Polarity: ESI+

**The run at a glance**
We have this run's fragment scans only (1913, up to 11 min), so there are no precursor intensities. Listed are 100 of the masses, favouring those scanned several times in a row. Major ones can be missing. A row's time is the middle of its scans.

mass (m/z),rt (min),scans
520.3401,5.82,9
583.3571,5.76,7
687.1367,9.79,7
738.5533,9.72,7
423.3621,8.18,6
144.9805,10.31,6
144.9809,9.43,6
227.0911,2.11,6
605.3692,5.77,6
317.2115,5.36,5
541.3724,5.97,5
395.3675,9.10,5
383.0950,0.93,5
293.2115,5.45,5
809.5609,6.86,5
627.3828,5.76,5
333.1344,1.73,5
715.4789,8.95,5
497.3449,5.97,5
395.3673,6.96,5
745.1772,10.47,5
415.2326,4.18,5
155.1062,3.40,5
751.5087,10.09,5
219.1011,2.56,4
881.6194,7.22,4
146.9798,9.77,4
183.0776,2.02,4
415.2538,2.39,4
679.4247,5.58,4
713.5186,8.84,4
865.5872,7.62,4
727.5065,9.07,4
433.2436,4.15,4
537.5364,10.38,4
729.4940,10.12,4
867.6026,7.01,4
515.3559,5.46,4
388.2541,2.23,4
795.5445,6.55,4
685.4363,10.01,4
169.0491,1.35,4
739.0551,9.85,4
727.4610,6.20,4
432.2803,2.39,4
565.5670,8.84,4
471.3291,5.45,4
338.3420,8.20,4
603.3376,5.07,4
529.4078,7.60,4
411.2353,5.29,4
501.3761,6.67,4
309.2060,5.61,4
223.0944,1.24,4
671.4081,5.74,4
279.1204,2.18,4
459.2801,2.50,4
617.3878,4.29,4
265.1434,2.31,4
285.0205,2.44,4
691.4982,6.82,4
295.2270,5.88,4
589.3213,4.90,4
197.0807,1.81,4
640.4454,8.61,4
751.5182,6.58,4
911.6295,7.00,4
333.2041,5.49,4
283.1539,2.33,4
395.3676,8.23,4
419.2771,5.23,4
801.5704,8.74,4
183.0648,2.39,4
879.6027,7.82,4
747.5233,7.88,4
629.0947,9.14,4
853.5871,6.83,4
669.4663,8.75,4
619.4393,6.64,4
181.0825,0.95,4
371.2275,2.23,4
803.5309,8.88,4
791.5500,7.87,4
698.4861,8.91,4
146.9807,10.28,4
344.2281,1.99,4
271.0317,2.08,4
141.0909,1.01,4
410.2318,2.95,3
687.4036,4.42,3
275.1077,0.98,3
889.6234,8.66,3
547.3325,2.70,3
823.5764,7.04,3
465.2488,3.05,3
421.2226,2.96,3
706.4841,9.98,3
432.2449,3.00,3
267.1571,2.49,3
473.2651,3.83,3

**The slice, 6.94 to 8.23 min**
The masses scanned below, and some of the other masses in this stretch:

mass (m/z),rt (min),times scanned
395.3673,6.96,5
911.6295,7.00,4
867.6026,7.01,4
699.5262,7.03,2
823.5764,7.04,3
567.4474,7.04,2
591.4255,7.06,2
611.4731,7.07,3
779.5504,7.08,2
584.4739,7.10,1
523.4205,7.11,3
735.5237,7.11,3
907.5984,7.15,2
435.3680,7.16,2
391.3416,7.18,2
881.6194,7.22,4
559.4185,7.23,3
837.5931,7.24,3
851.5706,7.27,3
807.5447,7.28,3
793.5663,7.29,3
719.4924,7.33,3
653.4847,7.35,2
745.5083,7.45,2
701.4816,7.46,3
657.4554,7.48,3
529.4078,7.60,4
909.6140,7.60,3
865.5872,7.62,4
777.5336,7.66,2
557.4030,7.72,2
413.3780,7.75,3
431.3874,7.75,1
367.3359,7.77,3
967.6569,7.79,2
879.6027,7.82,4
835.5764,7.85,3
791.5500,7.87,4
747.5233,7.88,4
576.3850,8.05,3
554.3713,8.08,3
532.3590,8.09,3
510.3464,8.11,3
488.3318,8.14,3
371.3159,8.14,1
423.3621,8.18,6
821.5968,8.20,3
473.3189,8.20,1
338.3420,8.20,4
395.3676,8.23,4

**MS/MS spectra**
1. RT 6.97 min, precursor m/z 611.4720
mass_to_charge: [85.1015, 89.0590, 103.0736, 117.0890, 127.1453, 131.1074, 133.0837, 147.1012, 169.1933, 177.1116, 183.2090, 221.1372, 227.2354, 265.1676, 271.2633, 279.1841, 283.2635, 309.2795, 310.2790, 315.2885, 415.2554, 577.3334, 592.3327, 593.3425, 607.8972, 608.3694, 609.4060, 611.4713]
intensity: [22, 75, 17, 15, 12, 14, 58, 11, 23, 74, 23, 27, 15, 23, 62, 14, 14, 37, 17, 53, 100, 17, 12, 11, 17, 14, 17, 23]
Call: Ion formula probably C32H67O10+. This scan alone may not settle the call.

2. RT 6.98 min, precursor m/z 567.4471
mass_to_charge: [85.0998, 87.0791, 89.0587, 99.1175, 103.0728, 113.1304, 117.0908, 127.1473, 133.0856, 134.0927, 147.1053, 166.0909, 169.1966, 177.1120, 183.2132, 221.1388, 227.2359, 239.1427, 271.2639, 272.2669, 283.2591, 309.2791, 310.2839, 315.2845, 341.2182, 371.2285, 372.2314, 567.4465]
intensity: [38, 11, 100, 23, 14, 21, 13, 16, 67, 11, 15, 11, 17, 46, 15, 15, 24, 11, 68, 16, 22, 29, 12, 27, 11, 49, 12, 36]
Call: Ion formula probably C30H63O9+. This scan alone may not settle the call.

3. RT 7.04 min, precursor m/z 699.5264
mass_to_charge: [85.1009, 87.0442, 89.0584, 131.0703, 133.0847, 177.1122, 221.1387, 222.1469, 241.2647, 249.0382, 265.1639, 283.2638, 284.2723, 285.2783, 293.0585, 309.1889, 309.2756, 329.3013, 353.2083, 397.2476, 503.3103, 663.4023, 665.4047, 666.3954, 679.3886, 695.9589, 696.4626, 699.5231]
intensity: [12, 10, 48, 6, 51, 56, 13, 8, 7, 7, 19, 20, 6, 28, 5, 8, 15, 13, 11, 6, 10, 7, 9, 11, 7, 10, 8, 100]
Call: C36H75O12+; most likely C36H74O12 as [M+H]+. No structure assigned. This scan alone may not settle the call. (p = 0.70).
Structure candidates for C36H74O12 [M+H]+, most likely first:
- CCCCCCCCCCCCCCOCCOCCOCCOCCOCCOCCOCCOCCOCCOCCOCCO: 0.10
- CCCCCCCCCCCCOCCCCOCCOCCOCCOCCOCCOCCOCCOCCOCCOCCO: 0.03
- not listed: 0.87
Annotated peaks:
- 85.1009: C6H13+
- 87.0442: C4H7O2+
- 89.0584: C4H9O2+
- 131.0703: C6H11O3+
- 133.0847: C6H13O3+
- 177.1122: C8H17O4+
- 265.1639: C12H25O6+
- 285.2783: C18H37O2+
- 309.1889: C14H29O7+
- 353.2083: C23H29O3+
- 699.5231: C36H75O12+ (precursor)

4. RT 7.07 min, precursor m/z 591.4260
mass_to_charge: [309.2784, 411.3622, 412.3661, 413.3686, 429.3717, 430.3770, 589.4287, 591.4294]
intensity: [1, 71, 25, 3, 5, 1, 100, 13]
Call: C35H59O7+; most likely C35H58O7 as [M+H]+. No structure assigned.

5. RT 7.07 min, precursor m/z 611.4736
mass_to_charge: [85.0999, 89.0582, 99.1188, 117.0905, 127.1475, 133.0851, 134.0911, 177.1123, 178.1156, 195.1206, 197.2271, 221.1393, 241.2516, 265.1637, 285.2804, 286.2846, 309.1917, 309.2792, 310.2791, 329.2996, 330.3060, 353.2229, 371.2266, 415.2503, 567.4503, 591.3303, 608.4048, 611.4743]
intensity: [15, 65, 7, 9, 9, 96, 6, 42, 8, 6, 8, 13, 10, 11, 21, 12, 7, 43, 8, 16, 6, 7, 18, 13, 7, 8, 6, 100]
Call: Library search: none. No formula scored well. By mass alone: 127.1475 C9H19+, 117.0905 C6H13O2+.

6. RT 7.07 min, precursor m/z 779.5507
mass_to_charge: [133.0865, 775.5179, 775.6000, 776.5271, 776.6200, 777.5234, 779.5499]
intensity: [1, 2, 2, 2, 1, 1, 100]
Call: Ion formula probably C39H80NaO13+. Another ion of the same compound would help confirm this.

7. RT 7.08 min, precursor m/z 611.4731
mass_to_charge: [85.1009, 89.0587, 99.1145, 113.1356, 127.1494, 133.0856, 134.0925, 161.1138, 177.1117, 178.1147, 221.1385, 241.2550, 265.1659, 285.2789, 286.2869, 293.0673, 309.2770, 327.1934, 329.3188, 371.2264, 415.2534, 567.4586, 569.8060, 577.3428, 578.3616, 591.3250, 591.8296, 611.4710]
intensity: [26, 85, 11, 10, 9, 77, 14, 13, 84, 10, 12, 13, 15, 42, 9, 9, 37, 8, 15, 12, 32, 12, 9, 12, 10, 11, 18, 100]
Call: [M+H]+ of C32H66O10; a weak lead is CCCCCCCCCCCCCCOCCOCCOCCOCCOCCOCCOCCOCCOCCO or something close to it. (p = 0.67).
Annotated peaks:
- 85.1009: C6H13+
- 89.0587: C4H9O2+
- 133.0856: C6H13O3+
- 177.1117: C8H17O4+
- 221.1385: C10H21O5+
- 285.2789: C18H37O2+
- 309.2770: C20H37O2+
- 329.3188: C24H41+
- 371.2264: C16H35O9+
- 415.2534: C18H39O10+
- 611.4710: C32H67O10+ (precursor)

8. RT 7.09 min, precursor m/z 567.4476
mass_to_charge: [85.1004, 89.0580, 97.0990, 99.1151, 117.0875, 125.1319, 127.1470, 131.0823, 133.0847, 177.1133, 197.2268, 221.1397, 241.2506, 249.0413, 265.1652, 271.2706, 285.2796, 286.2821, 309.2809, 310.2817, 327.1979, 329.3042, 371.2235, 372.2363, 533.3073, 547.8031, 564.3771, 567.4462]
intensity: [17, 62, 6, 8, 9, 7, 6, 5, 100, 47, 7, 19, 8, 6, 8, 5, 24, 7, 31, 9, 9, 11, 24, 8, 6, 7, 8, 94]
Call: Ion formula probably C30H63O9+. This scan alone may not settle the call.

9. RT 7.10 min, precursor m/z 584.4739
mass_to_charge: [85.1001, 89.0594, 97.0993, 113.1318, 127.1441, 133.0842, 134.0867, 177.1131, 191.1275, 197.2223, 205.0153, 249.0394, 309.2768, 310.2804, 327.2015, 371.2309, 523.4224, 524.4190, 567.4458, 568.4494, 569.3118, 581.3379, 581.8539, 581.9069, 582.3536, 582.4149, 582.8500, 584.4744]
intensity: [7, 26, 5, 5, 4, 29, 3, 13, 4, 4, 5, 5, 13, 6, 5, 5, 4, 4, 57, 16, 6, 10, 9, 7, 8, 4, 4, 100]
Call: [M+NH4]+ of C30H62O9; a weak lead is CCCCCCCCCCCCCCOCCOCCOCCOCCOCCOCCOCCOCCO or something close to it. This scan alone may not settle the call. (p = 0.65).
Annotated peaks:
- 85.1001: C6H13+
- 89.0594: C4H9O2+
- 113.1318: C8H17+
- 191.1275: C9H19O4+
- 309.2768: C20H37O2+
- 327.2015: C14H31O8+
- 567.4458: C30H63O9+ loss of NH3
- 584.4744: C30H66NO9+ (precursor)

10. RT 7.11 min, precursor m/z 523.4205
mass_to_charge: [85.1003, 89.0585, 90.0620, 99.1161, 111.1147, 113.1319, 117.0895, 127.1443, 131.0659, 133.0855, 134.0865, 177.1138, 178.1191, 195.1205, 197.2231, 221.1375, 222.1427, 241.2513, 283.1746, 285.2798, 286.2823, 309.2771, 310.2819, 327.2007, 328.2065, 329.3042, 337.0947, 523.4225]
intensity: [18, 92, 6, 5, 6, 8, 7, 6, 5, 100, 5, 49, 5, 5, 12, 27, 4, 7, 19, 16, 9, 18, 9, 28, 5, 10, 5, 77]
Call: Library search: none. No formula scored well. By mass alone: 133.0855 C6H13O3+, 113.1319 C8H17+, 99.1161 C7H15+, 85.1003 C6H13+.

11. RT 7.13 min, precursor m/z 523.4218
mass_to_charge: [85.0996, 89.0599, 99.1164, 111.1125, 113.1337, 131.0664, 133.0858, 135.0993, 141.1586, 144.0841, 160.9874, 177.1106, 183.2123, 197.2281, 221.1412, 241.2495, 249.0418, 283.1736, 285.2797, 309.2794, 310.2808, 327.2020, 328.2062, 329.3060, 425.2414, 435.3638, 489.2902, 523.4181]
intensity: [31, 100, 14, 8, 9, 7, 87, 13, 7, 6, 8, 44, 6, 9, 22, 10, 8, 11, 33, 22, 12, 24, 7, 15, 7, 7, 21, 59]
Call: Ion formula probably C28H59O8+. This scan alone may not settle the call. (p = 0.88).
Structure candidates for C28H58O8 [M+H]+, most likely first:
- CCCCCCCCCCCCCCOCCOCCOCCOCCOCCOCCOCCO: 0.31
- CC(C)(C)OCCCCCCCCCCCCOCCOCCOCCOCCOCCOCCO: 0.03
- not listed: 0.66
Annotated peaks:
- 99.1164: C7H15+
- 283.1736: C12H27O7+
- 523.4181: C28H59O8+ (precursor)

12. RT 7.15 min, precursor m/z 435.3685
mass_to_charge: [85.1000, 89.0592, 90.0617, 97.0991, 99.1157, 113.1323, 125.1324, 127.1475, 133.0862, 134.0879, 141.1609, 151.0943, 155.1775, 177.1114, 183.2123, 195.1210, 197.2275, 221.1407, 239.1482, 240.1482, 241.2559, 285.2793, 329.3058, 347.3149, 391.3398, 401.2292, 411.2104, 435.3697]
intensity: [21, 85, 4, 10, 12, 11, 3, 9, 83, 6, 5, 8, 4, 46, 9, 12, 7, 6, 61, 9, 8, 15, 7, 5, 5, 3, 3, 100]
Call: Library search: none. No formula scored well. By mass alone: 127.1475 C9H19+, 113.1323 C8H17+, 99.1157 C7H15+, 89.0592 C4H9O2+.

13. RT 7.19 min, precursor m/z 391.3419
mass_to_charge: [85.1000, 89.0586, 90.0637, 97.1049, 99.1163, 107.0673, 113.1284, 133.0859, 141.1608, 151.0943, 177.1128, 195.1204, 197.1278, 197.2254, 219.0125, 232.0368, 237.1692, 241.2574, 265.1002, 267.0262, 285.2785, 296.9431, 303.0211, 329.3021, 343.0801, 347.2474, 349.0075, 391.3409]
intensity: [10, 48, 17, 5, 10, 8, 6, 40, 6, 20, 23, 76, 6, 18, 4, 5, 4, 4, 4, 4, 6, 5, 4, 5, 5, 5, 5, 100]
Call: Ion formula probably C22H47O5+. This scan alone may not settle the call.

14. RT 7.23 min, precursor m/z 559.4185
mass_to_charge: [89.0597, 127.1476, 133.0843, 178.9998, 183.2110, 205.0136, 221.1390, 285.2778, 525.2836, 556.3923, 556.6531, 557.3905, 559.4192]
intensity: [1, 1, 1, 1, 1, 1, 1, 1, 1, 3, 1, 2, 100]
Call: Ion formula probably C29H60NaO8+. This scan alone may not settle the call.

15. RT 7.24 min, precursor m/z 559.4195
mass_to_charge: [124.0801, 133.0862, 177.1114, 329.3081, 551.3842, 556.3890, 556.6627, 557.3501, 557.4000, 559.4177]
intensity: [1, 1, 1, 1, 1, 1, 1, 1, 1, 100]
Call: Ion formula probably C29H60NaO8+. This scan alone may not settle the call.

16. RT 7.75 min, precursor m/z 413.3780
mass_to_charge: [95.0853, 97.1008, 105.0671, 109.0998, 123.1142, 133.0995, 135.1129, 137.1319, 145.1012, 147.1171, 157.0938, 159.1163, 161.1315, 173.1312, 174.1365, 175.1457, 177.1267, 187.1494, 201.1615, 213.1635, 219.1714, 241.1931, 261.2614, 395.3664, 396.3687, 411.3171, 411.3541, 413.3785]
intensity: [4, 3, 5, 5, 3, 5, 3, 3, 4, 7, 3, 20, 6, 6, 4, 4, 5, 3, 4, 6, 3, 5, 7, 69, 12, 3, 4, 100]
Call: The ion is C29H49O+. (p = 0.99). Class: Steroids and steroid derivatives.
Annotated peaks:
- 95.0853: C7H11+
- 97.1008: C7H13+
- 109.0998: C8H13+
- 137.1319: C10H17+
- 145.1012: C11H13+
- 147.1171: C11H15+
- 159.1163: C12H15+
- 161.1315: C12H17+
- 173.1312: C13H17+
- 177.1267: C12H17O+
- 213.1635: C16H21+
- 241.1931: C18H25+
- 395.3664: C29H47+ loss of H2O
- 413.3785: C29H49O+ (precursor)

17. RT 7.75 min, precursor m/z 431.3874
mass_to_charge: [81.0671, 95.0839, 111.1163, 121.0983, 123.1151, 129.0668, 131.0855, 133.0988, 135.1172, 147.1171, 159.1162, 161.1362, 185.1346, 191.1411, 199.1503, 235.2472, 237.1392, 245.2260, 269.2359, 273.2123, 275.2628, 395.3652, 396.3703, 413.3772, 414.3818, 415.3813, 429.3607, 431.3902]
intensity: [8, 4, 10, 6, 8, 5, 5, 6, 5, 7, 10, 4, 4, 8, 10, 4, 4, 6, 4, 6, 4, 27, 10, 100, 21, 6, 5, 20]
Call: The ion is C29H51O2+. (p = 0.98).
Annotated peaks:
- 111.1163: C8H15+
- 131.0855: C10H11+
- 135.1172: C10H15+
- 147.1171: C11H15+
- 159.1162: C12H15+
- 245.2260: C18H29+
- 395.3652: C29H47+ loss of 2 H2O
- 413.3772: C29H49O+ loss of H2O
- 431.3902: C29H51O2+ (precursor)

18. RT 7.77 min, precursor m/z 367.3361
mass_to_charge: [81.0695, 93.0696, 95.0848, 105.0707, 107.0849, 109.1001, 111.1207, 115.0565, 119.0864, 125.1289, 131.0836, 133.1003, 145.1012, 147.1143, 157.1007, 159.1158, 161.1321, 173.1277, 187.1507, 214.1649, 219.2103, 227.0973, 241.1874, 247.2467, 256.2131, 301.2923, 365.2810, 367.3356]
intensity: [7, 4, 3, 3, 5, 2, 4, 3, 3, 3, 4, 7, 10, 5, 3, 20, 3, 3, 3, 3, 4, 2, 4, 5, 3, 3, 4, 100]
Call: The ion is C27H43+. (p = 0.99). Class: Steroids and steroid derivatives.
Structure candidates, most likely first:
- CC(C)=CCCC(C)C1CCC2C3CC=C4C=CCCC4(C)C3CCC12C as [M+H]+: 0.04
- CC(C)CCCC(C)C1CCC2C3C=CC4=CC=CCC4(C)C3CCC12C as [M+H]+: 0.04
- 20S-Hydroxycholesterol, CC(C)CCCC(C)(O)C1CCC2C3CC=C4CC(O)CCC4(C)C3CCC21C as [M+H-2H2O]+: 0.04
- not listed: 0.88
Annotated peaks:
- 81.0695: C6H9+
- 93.0696: C7H9+
- 95.0848: C7H11+
- 107.0849: C8H11+
- 109.1001: C8H13+
- 133.1003: C10H13+
- 145.1012: C11H13+
- 157.1007: C12H13+
- 159.1158: C12H15+
- 161.1321: C12H17+
- 219.2103: C16H27+
- 367.3356: C27H43+ (precursor)

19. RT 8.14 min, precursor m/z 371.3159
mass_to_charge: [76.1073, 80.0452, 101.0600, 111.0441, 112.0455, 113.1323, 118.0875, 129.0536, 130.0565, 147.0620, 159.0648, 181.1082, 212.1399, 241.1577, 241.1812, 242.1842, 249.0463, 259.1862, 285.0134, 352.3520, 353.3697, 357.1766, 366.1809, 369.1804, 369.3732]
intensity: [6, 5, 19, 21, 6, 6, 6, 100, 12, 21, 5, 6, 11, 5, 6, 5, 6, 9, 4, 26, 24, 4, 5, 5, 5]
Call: The ion is C22H43O4+. (p = 0.98).
Annotated peaks:
- 101.0600: C5H9O2+
- 111.0441: C6H7O2+
- 113.1323: C8H17+
- 129.0536: C6H9O3+
- 159.0648: C7H11O4+

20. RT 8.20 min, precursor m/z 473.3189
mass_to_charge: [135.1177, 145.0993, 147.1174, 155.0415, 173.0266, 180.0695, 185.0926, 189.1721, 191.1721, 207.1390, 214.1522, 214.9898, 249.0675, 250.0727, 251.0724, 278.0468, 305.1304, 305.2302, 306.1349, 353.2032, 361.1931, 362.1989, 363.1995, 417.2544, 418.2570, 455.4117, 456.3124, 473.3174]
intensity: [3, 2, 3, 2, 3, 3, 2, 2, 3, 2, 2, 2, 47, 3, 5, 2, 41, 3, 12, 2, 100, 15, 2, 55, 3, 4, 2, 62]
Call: C29H46O3P+; most likely C29H45O3P as [M+H]+. No structure assigned. (p = 0.92).
Structure candidates for C29H45O3P [M+H]+, most likely first:
- CC(C)(C)c1ccc(OP(C)(=O)Oc2ccc(C(C)(C)C)cc2C(C)(C)C)c(C(C)(C)C)c1: 0.25
- bis(2,4-ditert-butylphenyl) methyl phosphite, COP(Oc1ccc(C(C)(C)C)cc1C(C)(C)C)Oc1ccc(C(C)(C)C)cc1C(C)(C)C: 0.14
- Cc1cc(C(C)(C)C)c(OP(O)Oc2ccc(C(C)(C)C)cc2C(C)(C)C)c(C(C)(C)C)c1: 0.11
- not listed: 0.50
Annotated peaks:
- 249.0675: C13H14O3P+
- 305.1304: C17H22O3P+
- 361.1931: C21H30O3P+
- 417.2544: C25H38O3P+ loss of C4H8
- 473.3174: C29H46O3P+ (precursor)

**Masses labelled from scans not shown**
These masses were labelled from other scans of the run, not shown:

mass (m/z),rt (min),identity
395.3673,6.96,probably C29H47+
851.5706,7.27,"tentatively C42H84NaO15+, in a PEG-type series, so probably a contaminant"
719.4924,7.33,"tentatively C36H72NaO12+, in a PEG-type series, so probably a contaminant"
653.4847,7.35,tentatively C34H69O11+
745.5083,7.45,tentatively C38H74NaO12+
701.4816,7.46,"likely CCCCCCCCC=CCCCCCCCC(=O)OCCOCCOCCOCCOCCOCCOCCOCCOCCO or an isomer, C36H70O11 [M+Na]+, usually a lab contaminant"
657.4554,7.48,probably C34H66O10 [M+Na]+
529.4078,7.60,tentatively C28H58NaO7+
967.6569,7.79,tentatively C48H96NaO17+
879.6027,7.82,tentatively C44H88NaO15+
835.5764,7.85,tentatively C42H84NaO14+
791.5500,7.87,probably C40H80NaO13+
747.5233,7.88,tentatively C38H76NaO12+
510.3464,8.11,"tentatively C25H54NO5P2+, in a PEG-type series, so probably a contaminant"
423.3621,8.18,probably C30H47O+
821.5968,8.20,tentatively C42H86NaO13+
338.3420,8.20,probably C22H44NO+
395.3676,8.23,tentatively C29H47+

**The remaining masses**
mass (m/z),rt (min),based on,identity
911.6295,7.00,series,"likely a PEG-type polymer or detergent, one of a series 44.026 Da apart in neutral mass"
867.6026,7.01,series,"likely a PEG-type polymer or detergent, one of a series 44.026 Da apart in neutral mass"
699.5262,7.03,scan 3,"probably C36H74O12 [M+H]+, in a PEG-type series, so probably a contaminant"
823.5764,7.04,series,"likely a PEG-type polymer or detergent, one of a series 44.026 Da apart in neutral mass"
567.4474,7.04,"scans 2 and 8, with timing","probably [M+H]+ of the molecule that gives 584.4739 (tentatively CCCCCCCCCCCCCCOCCOCCOCCOCCOCCOCCOCCOCCO or an isomer), usually a lab contaminant"
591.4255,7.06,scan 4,probably C35H58O7 [M+H]+
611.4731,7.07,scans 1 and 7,"tentatively CCCCCCCCCCCCCCOCCOCCOCCOCCOCCOCCOCCOCCOCCO or an isomer, C32H66O10 [M+H]+, usually a lab contaminant"
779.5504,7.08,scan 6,"tentatively C39H80NaO13+, in a PEG-type series, so probably a contaminant"
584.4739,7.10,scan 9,"tentatively CCCCCCCCCCCCCCOCCOCCOCCOCCOCCOCCOCCOCCO or an isomer, C30H62O9 [M+NH4]+, usually a lab contaminant"
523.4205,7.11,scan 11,"tentatively C28H59O8+, in a PEG-type series, so probably a contaminant"
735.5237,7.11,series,"likely a PEG-type polymer or detergent, one of a series 44.026 Da apart in neutral mass"
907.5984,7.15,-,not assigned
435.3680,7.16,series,"likely a PEG-type polymer or detergent, one of a series 44.026 Da apart in neutral mass"
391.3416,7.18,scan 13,"tentatively C22H47O5+, in a PEG-type series, so probably a contaminant"
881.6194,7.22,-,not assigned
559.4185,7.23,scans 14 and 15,"tentatively C29H60NaO8+, in a PEG-type series, so probably a contaminant"
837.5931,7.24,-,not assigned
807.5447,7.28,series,"likely a PEG-type polymer or detergent, one of a series 44.026 Da apart in neutral mass"
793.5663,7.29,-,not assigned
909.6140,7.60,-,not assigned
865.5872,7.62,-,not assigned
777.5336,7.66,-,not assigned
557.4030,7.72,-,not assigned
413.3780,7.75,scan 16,C29H49O+
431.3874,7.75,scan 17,C29H51O2+
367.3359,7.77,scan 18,C27H43+
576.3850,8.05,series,"likely a PEG-type polymer or detergent, one of a series 44.026 Da apart in neutral mass"
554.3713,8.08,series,"likely a PEG-type polymer or detergent, one of a series 44.026 Da apart in neutral mass"
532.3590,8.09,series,"likely a PEG-type polymer or detergent, one of a series 44.026 Da apart in neutral mass"
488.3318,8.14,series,"likely a PEG-type polymer or detergent, one of a series 44.026 Da apart in neutral mass"
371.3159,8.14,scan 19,C22H43O4+
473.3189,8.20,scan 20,probably C29H45O3P [M+H]+

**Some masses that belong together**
- At 7.10 min, 2 masses probably come from one molecule, tentatively CCCCCCCCCCCCCCOCCOCCOCCOCCOCCOCCOCCOCCO or an isomer (C30H62O9), usually a lab contaminant: 584.4739 [M+NH4]+ and 567.4474 [M+H]+.